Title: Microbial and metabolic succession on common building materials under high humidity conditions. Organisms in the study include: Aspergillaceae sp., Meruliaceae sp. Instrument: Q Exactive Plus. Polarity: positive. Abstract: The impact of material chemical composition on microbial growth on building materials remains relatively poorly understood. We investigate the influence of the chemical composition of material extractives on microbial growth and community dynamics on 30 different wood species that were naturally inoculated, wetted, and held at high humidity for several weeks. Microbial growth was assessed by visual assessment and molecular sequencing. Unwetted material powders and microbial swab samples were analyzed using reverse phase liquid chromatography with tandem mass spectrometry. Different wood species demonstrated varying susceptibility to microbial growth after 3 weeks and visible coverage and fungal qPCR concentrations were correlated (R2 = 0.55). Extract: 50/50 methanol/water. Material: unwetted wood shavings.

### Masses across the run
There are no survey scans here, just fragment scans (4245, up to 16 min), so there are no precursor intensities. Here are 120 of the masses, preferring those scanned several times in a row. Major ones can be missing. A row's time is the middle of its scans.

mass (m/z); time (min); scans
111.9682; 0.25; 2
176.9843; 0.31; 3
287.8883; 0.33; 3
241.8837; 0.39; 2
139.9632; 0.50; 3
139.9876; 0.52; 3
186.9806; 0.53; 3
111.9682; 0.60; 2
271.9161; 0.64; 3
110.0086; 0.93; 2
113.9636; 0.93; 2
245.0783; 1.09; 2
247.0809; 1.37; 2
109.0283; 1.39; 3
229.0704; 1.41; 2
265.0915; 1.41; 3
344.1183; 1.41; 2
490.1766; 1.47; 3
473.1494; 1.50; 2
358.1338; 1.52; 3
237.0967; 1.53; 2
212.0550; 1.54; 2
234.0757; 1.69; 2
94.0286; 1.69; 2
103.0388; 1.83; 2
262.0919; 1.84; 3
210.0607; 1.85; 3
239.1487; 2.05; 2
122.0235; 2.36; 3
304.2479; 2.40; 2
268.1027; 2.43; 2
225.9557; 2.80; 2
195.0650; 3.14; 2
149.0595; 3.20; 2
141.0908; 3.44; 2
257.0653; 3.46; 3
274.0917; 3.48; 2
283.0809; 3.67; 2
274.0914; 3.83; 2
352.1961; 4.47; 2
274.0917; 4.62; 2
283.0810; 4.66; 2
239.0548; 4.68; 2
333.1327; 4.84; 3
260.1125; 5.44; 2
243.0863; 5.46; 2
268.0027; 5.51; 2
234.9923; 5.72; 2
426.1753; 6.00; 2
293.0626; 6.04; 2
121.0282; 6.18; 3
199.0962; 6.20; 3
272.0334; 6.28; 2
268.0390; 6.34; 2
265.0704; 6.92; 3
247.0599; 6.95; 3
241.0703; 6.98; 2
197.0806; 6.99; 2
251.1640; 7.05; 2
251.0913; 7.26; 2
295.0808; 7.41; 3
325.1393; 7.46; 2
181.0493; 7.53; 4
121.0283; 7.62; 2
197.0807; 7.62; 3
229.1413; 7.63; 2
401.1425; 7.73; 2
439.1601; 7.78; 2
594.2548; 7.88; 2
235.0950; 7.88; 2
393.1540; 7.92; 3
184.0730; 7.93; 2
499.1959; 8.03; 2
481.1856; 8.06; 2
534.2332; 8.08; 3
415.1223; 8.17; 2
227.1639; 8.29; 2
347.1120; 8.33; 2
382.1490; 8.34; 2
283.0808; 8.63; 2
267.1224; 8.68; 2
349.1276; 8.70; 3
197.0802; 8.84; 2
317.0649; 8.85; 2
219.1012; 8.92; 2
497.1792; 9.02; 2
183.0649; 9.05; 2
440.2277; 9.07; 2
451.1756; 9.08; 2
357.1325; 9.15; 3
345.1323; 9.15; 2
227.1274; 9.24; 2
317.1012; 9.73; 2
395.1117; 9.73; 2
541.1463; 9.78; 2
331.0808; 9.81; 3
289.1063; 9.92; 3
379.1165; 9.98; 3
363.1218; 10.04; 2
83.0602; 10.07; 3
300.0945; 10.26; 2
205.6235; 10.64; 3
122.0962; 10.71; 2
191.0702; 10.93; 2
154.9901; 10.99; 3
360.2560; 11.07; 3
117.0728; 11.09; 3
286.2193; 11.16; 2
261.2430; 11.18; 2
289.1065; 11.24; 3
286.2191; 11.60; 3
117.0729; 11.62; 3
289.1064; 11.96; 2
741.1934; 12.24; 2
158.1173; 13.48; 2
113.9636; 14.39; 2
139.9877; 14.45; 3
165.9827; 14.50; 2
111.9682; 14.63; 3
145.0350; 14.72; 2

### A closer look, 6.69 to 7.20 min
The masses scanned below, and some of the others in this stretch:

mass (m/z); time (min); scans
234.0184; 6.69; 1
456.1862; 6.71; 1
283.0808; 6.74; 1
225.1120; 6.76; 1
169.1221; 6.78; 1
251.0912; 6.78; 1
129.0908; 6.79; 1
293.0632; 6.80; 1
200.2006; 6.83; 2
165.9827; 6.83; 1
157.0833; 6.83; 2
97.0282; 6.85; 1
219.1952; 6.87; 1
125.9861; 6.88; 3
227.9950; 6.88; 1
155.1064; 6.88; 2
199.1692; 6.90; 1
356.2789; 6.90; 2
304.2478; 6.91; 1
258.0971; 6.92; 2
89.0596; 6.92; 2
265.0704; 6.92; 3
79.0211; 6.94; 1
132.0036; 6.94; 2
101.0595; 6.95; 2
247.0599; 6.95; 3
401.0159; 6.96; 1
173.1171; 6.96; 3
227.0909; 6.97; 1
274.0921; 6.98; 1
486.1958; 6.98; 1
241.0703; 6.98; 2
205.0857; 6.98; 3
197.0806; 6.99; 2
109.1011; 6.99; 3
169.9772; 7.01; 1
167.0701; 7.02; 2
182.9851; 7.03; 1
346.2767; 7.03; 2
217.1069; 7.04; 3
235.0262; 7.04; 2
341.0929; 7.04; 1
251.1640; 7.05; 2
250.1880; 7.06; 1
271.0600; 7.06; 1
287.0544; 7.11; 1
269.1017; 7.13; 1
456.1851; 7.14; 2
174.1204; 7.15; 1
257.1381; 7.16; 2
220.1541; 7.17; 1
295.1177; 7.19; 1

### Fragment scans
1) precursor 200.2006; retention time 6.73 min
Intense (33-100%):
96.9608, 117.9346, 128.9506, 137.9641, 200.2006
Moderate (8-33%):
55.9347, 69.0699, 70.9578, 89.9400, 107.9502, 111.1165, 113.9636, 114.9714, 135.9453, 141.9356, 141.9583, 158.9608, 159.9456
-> Best ion formula, uncertain: C12H26NO+. This spectrum alone may not be enough to confirm it. Much of the strong signal is not assigned to this ion.

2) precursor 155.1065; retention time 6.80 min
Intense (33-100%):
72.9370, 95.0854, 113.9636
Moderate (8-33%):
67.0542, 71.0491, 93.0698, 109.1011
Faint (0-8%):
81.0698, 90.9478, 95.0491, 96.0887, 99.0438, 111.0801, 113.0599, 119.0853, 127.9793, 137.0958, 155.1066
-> Composition C9H15O2+; not identified further.
Candidates, with the chance of each:
5-pentyl-3H-furan-2-one, CCCCCC1=CCC(=O)O1 as [M+H]+ 0.09
4-oxononanoic acid, CCCCCC(=O)CCC(=O)O as [M+H-H2O]+ 0.06
other 0.85
Peak formulas, by exact mass:
155.1066 precursor
137.0958 C9H13O+ (loss of H2O)
119.0853 C9H11+ (loss of 2 H2O)
113.0599 C6H9O2+ (loss of C3H6)
111.0801 C7H11O+ (loss of C2H4O)
109.1011 C8H13+ (loss of CH2O2)
95.0854 C7H11+ (loss of C2H4O2)
93.0698 C7H9+ (loss of C2H6O2)
81.0698 C6H9+ (loss of C3H6O2)
71.0491 C4H7O+ (loss of C5H8O)
67.0542 C5H7+ (loss of C4H8O2)

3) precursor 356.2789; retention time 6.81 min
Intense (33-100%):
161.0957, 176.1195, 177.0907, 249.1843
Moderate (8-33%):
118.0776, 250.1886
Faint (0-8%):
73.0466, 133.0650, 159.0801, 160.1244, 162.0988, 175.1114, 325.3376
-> [M+NH4]+ of C20H34O4; best candidate, uncertain: 1,4-bis(2-tert-butylperoxypropan-2-yl)benzene, CC(C)(C)OOC(C)(C)c1ccc(C(C)(C)OOC(C)(C)C)cc1.
Candidates for C20H34O4 [M+NH4]+, with the chance of each:
1,4-bis(2-tert-butylperoxypropan-2-yl)benzene, CC(C)(C)OOC(C)(C)c1ccc(C(C)(C)OOC(C)(C)C)cc1 0.57
other 0.43
Peak formulas, by exact mass:
177.0907 C11H13O2+
176.1195 C12H16O+•
161.0957 C11H13O+
159.0801 C11H11O+
118.0776 C9H10+•

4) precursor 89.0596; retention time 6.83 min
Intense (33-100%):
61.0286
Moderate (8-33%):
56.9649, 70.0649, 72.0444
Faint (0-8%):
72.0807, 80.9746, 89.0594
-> Mass differences fit C2H4 to 61.0286. Fragments with one fitting formula: 61.0286 C2H5O2+. No confident formula. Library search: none.

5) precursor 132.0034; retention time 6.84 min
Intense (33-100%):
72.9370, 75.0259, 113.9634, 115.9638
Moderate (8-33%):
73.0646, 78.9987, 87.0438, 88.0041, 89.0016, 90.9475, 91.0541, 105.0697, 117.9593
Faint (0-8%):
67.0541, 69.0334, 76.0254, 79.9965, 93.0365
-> No confident formula. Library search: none.

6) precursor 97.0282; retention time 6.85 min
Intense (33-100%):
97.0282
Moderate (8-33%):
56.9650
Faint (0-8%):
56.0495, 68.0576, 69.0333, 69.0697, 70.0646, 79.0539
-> C5H5O2+; most likely C5H4O2 as [M+H]+. No structure assigned.

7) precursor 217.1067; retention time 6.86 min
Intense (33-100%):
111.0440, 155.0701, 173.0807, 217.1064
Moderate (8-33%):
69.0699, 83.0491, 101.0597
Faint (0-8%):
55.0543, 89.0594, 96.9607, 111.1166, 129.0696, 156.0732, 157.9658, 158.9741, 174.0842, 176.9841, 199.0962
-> [M+H]+ of C10H16O5; best candidate, uncertain: Lactone G (AA-DEG), O=C1CCCCC(=O)OCCOCCO1.
Candidates for C10H16O5 [M+H]+, with the chance of each:
Lactone G (AA-DEG), O=C1CCCCC(=O)OCCOCCO1 0.61
other 0.39
Peak formulas, by exact mass:
217.1064 precursor
199.0962 C10H15O4+ (loss of H2O)
173.0807 C8H13O4+ (loss of C2H4O)
155.0701 C8H11O3+ (loss of C2H6O2)
111.1166 C8H15+ (loss of C2H2O5)
111.0440 C6H7O2+ (loss of C4H10O3)
101.0597 C5H9O2+ (loss of C5H8O3)
89.0594 C4H9O2+ (loss of C6H8O3)
83.0491 C5H7O+ (loss of C5H10O4)
69.0699 C5H9+ (loss of C5H8O5)
55.0543 C4H7+ (loss of C6H10O5)

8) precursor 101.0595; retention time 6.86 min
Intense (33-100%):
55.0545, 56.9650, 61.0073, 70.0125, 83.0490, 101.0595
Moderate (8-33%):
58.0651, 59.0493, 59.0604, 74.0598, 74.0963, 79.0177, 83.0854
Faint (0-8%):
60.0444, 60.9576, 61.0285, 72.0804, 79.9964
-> Composition C5H9O2+; not identified further. Possibly formed in the source.

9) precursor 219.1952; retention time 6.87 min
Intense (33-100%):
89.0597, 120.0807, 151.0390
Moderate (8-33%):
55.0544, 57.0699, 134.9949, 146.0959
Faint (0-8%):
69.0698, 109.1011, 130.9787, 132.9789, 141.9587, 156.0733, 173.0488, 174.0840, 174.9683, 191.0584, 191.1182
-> Fragments with one fitting formula: 89.0597 C4H9O2+, 57.0699 C4H9+. No confident formula. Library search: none.

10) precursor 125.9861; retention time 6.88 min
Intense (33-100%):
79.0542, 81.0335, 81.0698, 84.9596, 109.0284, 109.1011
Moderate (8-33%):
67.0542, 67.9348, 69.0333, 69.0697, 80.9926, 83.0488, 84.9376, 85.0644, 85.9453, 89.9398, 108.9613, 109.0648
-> No confident formula. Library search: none.

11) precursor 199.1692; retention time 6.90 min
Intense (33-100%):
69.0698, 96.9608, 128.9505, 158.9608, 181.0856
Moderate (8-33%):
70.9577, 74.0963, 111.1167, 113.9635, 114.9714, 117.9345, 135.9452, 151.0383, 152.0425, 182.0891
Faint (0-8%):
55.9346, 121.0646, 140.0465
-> C12H23O2+; most likely C12H22O2 as [M+H]+. No structure assigned. Much of the strong signal is not assigned to this ion.

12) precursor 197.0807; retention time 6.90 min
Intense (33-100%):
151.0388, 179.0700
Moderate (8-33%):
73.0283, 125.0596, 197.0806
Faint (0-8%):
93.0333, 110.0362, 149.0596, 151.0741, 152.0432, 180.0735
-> [M+H]+ of C10H12O4; best candidate, uncertain: beta-Hydroxypropiovanillone, COc1cc(C(=O)CCO)ccc1O.
Candidates for C10H12O4 [M+H]+, with the chance of each:
beta-Hydroxypropiovanillone, COc1cc(C(=O)CCO)ccc1O 0.58
3-hydroxy-1-(3-hydroxy-4-methoxyphenyl)propan-1-one, COc1ccc(C(=O)CCO)cc1O 0.03
other 0.39
Peak formulas, by exact mass:
197.0806 precursor
179.0700 C10H11O3+ (loss of H2O)
151.0388 C8H7O3+ (loss of C2H6O)
125.0596 C7H9O2+ (loss of C3H4O2)
73.0283 C3H5O2+ (loss of C7H8O2)

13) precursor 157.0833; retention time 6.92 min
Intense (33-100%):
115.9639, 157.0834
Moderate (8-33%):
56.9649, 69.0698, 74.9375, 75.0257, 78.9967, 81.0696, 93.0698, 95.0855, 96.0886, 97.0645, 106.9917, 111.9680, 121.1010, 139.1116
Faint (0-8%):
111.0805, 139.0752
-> Best ion formula, uncertain: C6H14NaO3+. This ion alone may not settle the call. Much of the strong signal is not assigned to this ion.

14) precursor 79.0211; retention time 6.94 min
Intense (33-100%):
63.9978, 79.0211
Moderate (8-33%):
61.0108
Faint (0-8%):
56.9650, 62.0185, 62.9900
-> [M+H]+ of C2H6OS: Dimethyl sulfoxide, C[S+](C)[O-].
Candidates for C2H6OS [M+H]+, with the chance of each:
Dimethyl sulfoxide, C[S+](C)[O-] 0.90
other 0.10
Peak formulas, by exact mass:
79.0211 precursor
61.0108 C2H5S+ (loss of H2O)

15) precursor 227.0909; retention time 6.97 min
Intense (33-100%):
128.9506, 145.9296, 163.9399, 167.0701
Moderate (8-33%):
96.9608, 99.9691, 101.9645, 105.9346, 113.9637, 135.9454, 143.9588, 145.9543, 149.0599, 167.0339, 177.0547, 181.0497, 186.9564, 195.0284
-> C11H15O5+; most likely C11H14O5 as [M+H]+. No structure assigned. Much of the strong signal is not assigned to this ion.

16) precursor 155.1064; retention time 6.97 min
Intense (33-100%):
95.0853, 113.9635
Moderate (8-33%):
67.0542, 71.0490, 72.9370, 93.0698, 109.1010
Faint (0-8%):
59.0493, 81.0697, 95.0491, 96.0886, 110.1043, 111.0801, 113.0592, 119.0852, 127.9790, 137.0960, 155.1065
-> Composition C9H15O2+; not identified further.
Peak formulas, by exact mass:
155.1065 precursor
137.0960 C9H13O+ (loss of H2O)
113.0592 C6H9O2+ (loss of C3H6)
111.0801 C7H11O+ (loss of C2H4O)
109.1010 C8H13+ (loss of CH2O2)
95.0853 C7H11+ (loss of C2H4O2)
93.0698 C7H9+ (loss of C2H6O2)
81.0697 C6H9+ (loss of C3H6O2)
71.0490 C4H7O+ (loss of C5H8O)
67.0542 C5H7+ (loss of C4H8O2)

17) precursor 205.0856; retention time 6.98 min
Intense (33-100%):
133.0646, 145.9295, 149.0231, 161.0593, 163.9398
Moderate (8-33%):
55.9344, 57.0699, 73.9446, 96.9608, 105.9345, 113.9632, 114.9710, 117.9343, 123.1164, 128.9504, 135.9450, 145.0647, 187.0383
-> Best ion formula, uncertain: C12H13O3+. Much of the strong signal is not assigned to this ion.

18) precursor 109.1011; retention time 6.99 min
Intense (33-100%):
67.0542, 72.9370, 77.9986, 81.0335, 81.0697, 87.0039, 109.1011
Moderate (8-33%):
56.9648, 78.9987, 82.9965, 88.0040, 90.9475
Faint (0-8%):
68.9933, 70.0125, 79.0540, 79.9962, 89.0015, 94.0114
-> Best ion formula, uncertain: C8H13+.

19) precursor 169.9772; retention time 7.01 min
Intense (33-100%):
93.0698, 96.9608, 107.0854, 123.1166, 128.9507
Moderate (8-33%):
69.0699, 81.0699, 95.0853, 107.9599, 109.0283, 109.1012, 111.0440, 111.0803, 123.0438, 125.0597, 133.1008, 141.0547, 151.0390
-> Reads as iron adduct ion (FeC4H6N2O2+). This scan alone may not settle the call.

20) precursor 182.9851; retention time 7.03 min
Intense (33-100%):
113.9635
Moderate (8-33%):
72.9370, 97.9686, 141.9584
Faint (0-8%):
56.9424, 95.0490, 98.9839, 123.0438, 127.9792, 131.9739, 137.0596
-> Likely inorganic or metal-containing ion.

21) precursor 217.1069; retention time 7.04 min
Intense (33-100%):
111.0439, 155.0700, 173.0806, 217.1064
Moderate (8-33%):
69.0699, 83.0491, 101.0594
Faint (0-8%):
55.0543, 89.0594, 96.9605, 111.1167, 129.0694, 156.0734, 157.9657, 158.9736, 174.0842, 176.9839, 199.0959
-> [M+H]+ of C10H16O5; best candidate, uncertain: Lactone G (AA-DEG), O=C1CCCCC(=O)OCCOCCO1.
Candidates for C10H16O5 [M+H]+, with the chance of each:
Lactone G (AA-DEG), O=C1CCCCC(=O)OCCOCCO1 0.61
other 0.39
Peak formulas, by exact mass:
217.1064 precursor
199.0959 C10H15O4+ (loss of H2O)
173.0806 C8H13O4+ (loss of C2H4O)
155.0700 C8H11O3+ (loss of C2H6O2)
111.1167 C8H15+ (loss of C2H2O5)
111.0439 C6H7O2+ (loss of C4H10O3)
101.0594 C5H9O2+ (loss of C5H8O3)
89.0594 C4H9O2+ (loss of C6H8O3)
83.0491 C5H7O+ (loss of C5H10O4)
69.0699 C5H9+ (loss of C5H8O5)
55.0543 C4H7+ (loss of C6H10O5)

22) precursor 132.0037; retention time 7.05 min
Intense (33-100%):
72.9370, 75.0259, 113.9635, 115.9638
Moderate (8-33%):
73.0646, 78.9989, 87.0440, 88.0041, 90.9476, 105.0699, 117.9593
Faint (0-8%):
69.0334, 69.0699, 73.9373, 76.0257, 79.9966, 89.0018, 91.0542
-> No confident formula. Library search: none.

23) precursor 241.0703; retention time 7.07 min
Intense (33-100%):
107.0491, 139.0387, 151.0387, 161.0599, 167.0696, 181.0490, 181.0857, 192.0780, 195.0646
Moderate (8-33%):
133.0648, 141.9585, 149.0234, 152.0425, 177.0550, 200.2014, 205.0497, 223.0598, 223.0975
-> C11H13O6+; most likely C11H12O6 as [M+H]+. No structure assigned.
Peak formulas, by exact mass:
223.0598 C11H11O5+ (loss of H2O)
205.0497 C11H9O4+ (loss of 2 H2O)
195.0646 C10H11O4+ (loss of CH2O2)
181.0490 C9H9O4+ (loss of C2H4O2)
177.0550 C10H9O3+ (loss of CH2O2 + H2O)
167.0696 C9H11O3+ (loss of C2H2O3)
161.0599 C10H9O2+ (loss of CH4O4)
151.0387 C8H7O3+ (loss of C3H6O3)
149.0234 C8H5O3+ (loss of C3H8O3)
139.0387 C7H7O3+ (loss of C4H6O3)
133.0648 C9H9O+ (loss of C2H4O5)
107.0491 C7H7O+ (loss of C4H6O5)

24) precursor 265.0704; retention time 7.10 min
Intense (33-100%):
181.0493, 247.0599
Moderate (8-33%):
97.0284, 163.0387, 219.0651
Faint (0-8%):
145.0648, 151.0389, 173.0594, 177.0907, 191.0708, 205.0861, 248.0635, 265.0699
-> Composition C13H13O6+; not identified further.
Peak formulas, by exact mass:
265.0699 precursor
247.0599 C13H11O5+ (loss of H2O)
219.0651 C12H11O4+ (loss of CH2O2)
181.0493 C9H9O4+ (loss of C4H4O2)
163.0387 C9H7O3+ (loss of C4H6O3)
151.0389 C8H7O3+ (loss of C5H6O3)
97.0284 C5H5O2+ (loss of C8H8O4)

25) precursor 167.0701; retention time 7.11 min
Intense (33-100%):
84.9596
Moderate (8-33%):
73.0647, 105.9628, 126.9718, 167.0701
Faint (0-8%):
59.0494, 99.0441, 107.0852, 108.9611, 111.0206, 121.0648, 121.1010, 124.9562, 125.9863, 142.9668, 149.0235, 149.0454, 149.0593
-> C9H11O3+; most likely C9H10O3 as [M+H]+. No structure assigned. Much of the strong signal is not assigned to this ion.

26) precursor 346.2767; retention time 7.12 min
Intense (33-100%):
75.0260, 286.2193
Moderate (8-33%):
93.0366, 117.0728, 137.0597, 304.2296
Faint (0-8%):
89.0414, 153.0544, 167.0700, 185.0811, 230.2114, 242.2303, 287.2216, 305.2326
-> Mass differences fit C3H6 to 304.2296. Candidate ion formulas, none certain: C19H40NO2S+, score 0.25. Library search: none.

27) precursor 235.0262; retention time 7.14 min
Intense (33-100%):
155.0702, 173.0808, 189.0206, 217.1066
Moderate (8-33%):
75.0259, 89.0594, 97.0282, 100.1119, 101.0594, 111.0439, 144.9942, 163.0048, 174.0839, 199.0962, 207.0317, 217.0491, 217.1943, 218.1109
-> Mass differences fit CO to 207.0317, CH2O2 to 189.0206, SO3 to 155.0702. Fragments with one fitting formula: 89.0594 C4H9O2+. No confident formula. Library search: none.

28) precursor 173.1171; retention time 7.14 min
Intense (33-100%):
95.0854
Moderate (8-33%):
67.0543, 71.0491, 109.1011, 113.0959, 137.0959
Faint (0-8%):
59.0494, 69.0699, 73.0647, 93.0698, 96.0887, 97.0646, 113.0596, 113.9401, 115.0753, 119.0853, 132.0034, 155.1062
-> C9H17O3+; most likely C9H16O3 as [M+H]+. No structure assigned.
Peak formulas, by exact mass:
137.0959 C9H13O+ (loss of 2 H2O)
113.0959 C7H13O+ (loss of C2H4O2)
113.0596 C6H9O2+ (loss of C3H8O)
109.1011 C8H13+ (loss of CH2O2 + H2O)
95.0854 C7H11+ (loss of C2H6O3)
93.0698 C7H9+
73.0647 C4H9O+ (loss of C5H8O2)
71.0491 C4H7O+ (loss of C5H10O2)
69.0699 C5H9+ (loss of C4H8O3)
67.0543 C5H7+ (loss of C4H10O3)

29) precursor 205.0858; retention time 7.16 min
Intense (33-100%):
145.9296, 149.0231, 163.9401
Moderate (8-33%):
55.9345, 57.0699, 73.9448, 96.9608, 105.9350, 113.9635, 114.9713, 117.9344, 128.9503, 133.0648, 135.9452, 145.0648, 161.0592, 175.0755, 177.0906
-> Best ion formula, uncertain: C12H13O3+. Much of the strong signal is not assigned to this ion.

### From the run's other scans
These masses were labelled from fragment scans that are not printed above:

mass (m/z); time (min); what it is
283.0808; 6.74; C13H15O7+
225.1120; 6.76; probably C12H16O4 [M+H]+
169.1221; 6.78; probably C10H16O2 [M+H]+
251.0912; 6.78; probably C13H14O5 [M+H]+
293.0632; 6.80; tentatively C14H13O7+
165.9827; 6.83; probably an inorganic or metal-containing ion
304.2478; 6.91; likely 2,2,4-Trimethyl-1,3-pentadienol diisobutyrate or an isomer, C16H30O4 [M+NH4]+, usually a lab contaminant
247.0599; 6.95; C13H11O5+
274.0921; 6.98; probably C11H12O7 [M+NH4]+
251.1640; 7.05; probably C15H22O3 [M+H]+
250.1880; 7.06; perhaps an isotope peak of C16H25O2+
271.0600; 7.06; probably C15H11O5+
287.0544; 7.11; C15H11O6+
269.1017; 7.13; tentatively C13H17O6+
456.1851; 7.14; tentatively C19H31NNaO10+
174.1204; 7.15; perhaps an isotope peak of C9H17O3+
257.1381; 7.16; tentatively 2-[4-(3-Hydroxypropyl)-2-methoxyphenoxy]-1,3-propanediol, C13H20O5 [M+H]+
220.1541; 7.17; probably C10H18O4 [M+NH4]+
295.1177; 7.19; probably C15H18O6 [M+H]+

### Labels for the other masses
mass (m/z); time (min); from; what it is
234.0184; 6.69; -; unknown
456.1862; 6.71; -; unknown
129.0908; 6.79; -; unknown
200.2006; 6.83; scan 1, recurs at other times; tentatively C12H26NO+ (the spectrum may be mixed) (perhaps background, or a peak's tail)
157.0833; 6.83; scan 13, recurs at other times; tentatively C6H14NaO3+ (the spectrum may be mixed) (perhaps background, or a peak's tail)
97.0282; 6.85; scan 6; probably C5H4O2 [M+H]+
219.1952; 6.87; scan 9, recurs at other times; unknown (perhaps background, or a peak's tail)
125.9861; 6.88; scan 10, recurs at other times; unknown (perhaps background, or a peak's tail)
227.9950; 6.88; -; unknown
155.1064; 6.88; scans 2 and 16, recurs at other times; C9H15O2+ (perhaps background, or a peak's tail)
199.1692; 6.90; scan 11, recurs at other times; probably C12H22O2 [M+H]+ (the spectrum may be mixed) (perhaps background, or a peak's tail)
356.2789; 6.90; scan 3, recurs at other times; tentatively 1,4-bis(2-tert-butylperoxypropan-2-yl)benzene, C20H34O4 [M+NH4]+, usually a lab contaminant (perhaps background, or a peak's tail)
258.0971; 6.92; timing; probably [M+NH4]+ of the molecule that gives 241.0703 (C11H12O6)
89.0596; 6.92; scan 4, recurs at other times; unknown (perhaps background, or a peak's tail)
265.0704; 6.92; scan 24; C13H13O6+
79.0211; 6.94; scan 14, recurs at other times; Dimethyl sulfoxide, C2H6OS [M+H]+, usually a lab contaminant (perhaps background, or a peak's tail)
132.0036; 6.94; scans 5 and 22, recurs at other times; unknown (perhaps background, or a peak's tail)
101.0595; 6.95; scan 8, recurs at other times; probably C5H9O2+ (perhaps background, or a peak's tail)
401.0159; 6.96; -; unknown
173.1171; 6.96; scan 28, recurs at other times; probably C9H16O3 [M+H]+ (perhaps background, or a peak's tail)
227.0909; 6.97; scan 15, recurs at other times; probably C11H14O5 [M+H]+ (the spectrum may be mixed) (perhaps background, or a peak's tail)
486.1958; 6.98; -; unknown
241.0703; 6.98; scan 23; probably C11H12O6 [M+H]+
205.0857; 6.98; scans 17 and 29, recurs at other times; tentatively C12H13O3+ (the spectrum may be mixed) (perhaps background, or a peak's tail)
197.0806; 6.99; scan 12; tentatively beta-Hydroxypropiovanillone, C10H12O4 [M+H]+
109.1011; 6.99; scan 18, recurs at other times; tentatively C8H13+ (perhaps background, or a peak's tail)
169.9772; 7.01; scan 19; probably an iron adduct ion
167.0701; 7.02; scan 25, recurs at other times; probably C9H10O3 [M+H]+ (the spectrum may be mixed) (perhaps background, or a peak's tail)
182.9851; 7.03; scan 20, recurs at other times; probably an inorganic or metal-containing ion (perhaps background, or a peak's tail)
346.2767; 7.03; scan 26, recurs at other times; unknown (perhaps background, or a peak's tail)
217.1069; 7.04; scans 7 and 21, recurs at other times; tentatively Lactone G (AA-DEG), C10H16O5 [M+H]+, usually a lab contaminant (perhaps background, or a peak's tail)
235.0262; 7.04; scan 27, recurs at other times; unknown (perhaps background, or a peak's tail)
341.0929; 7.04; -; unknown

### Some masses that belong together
- At 6.98 min, 2 masses probably come from one molecule, C11H12O6: 241.0703 [M+H]+ and 258.0971 [M+NH4]+.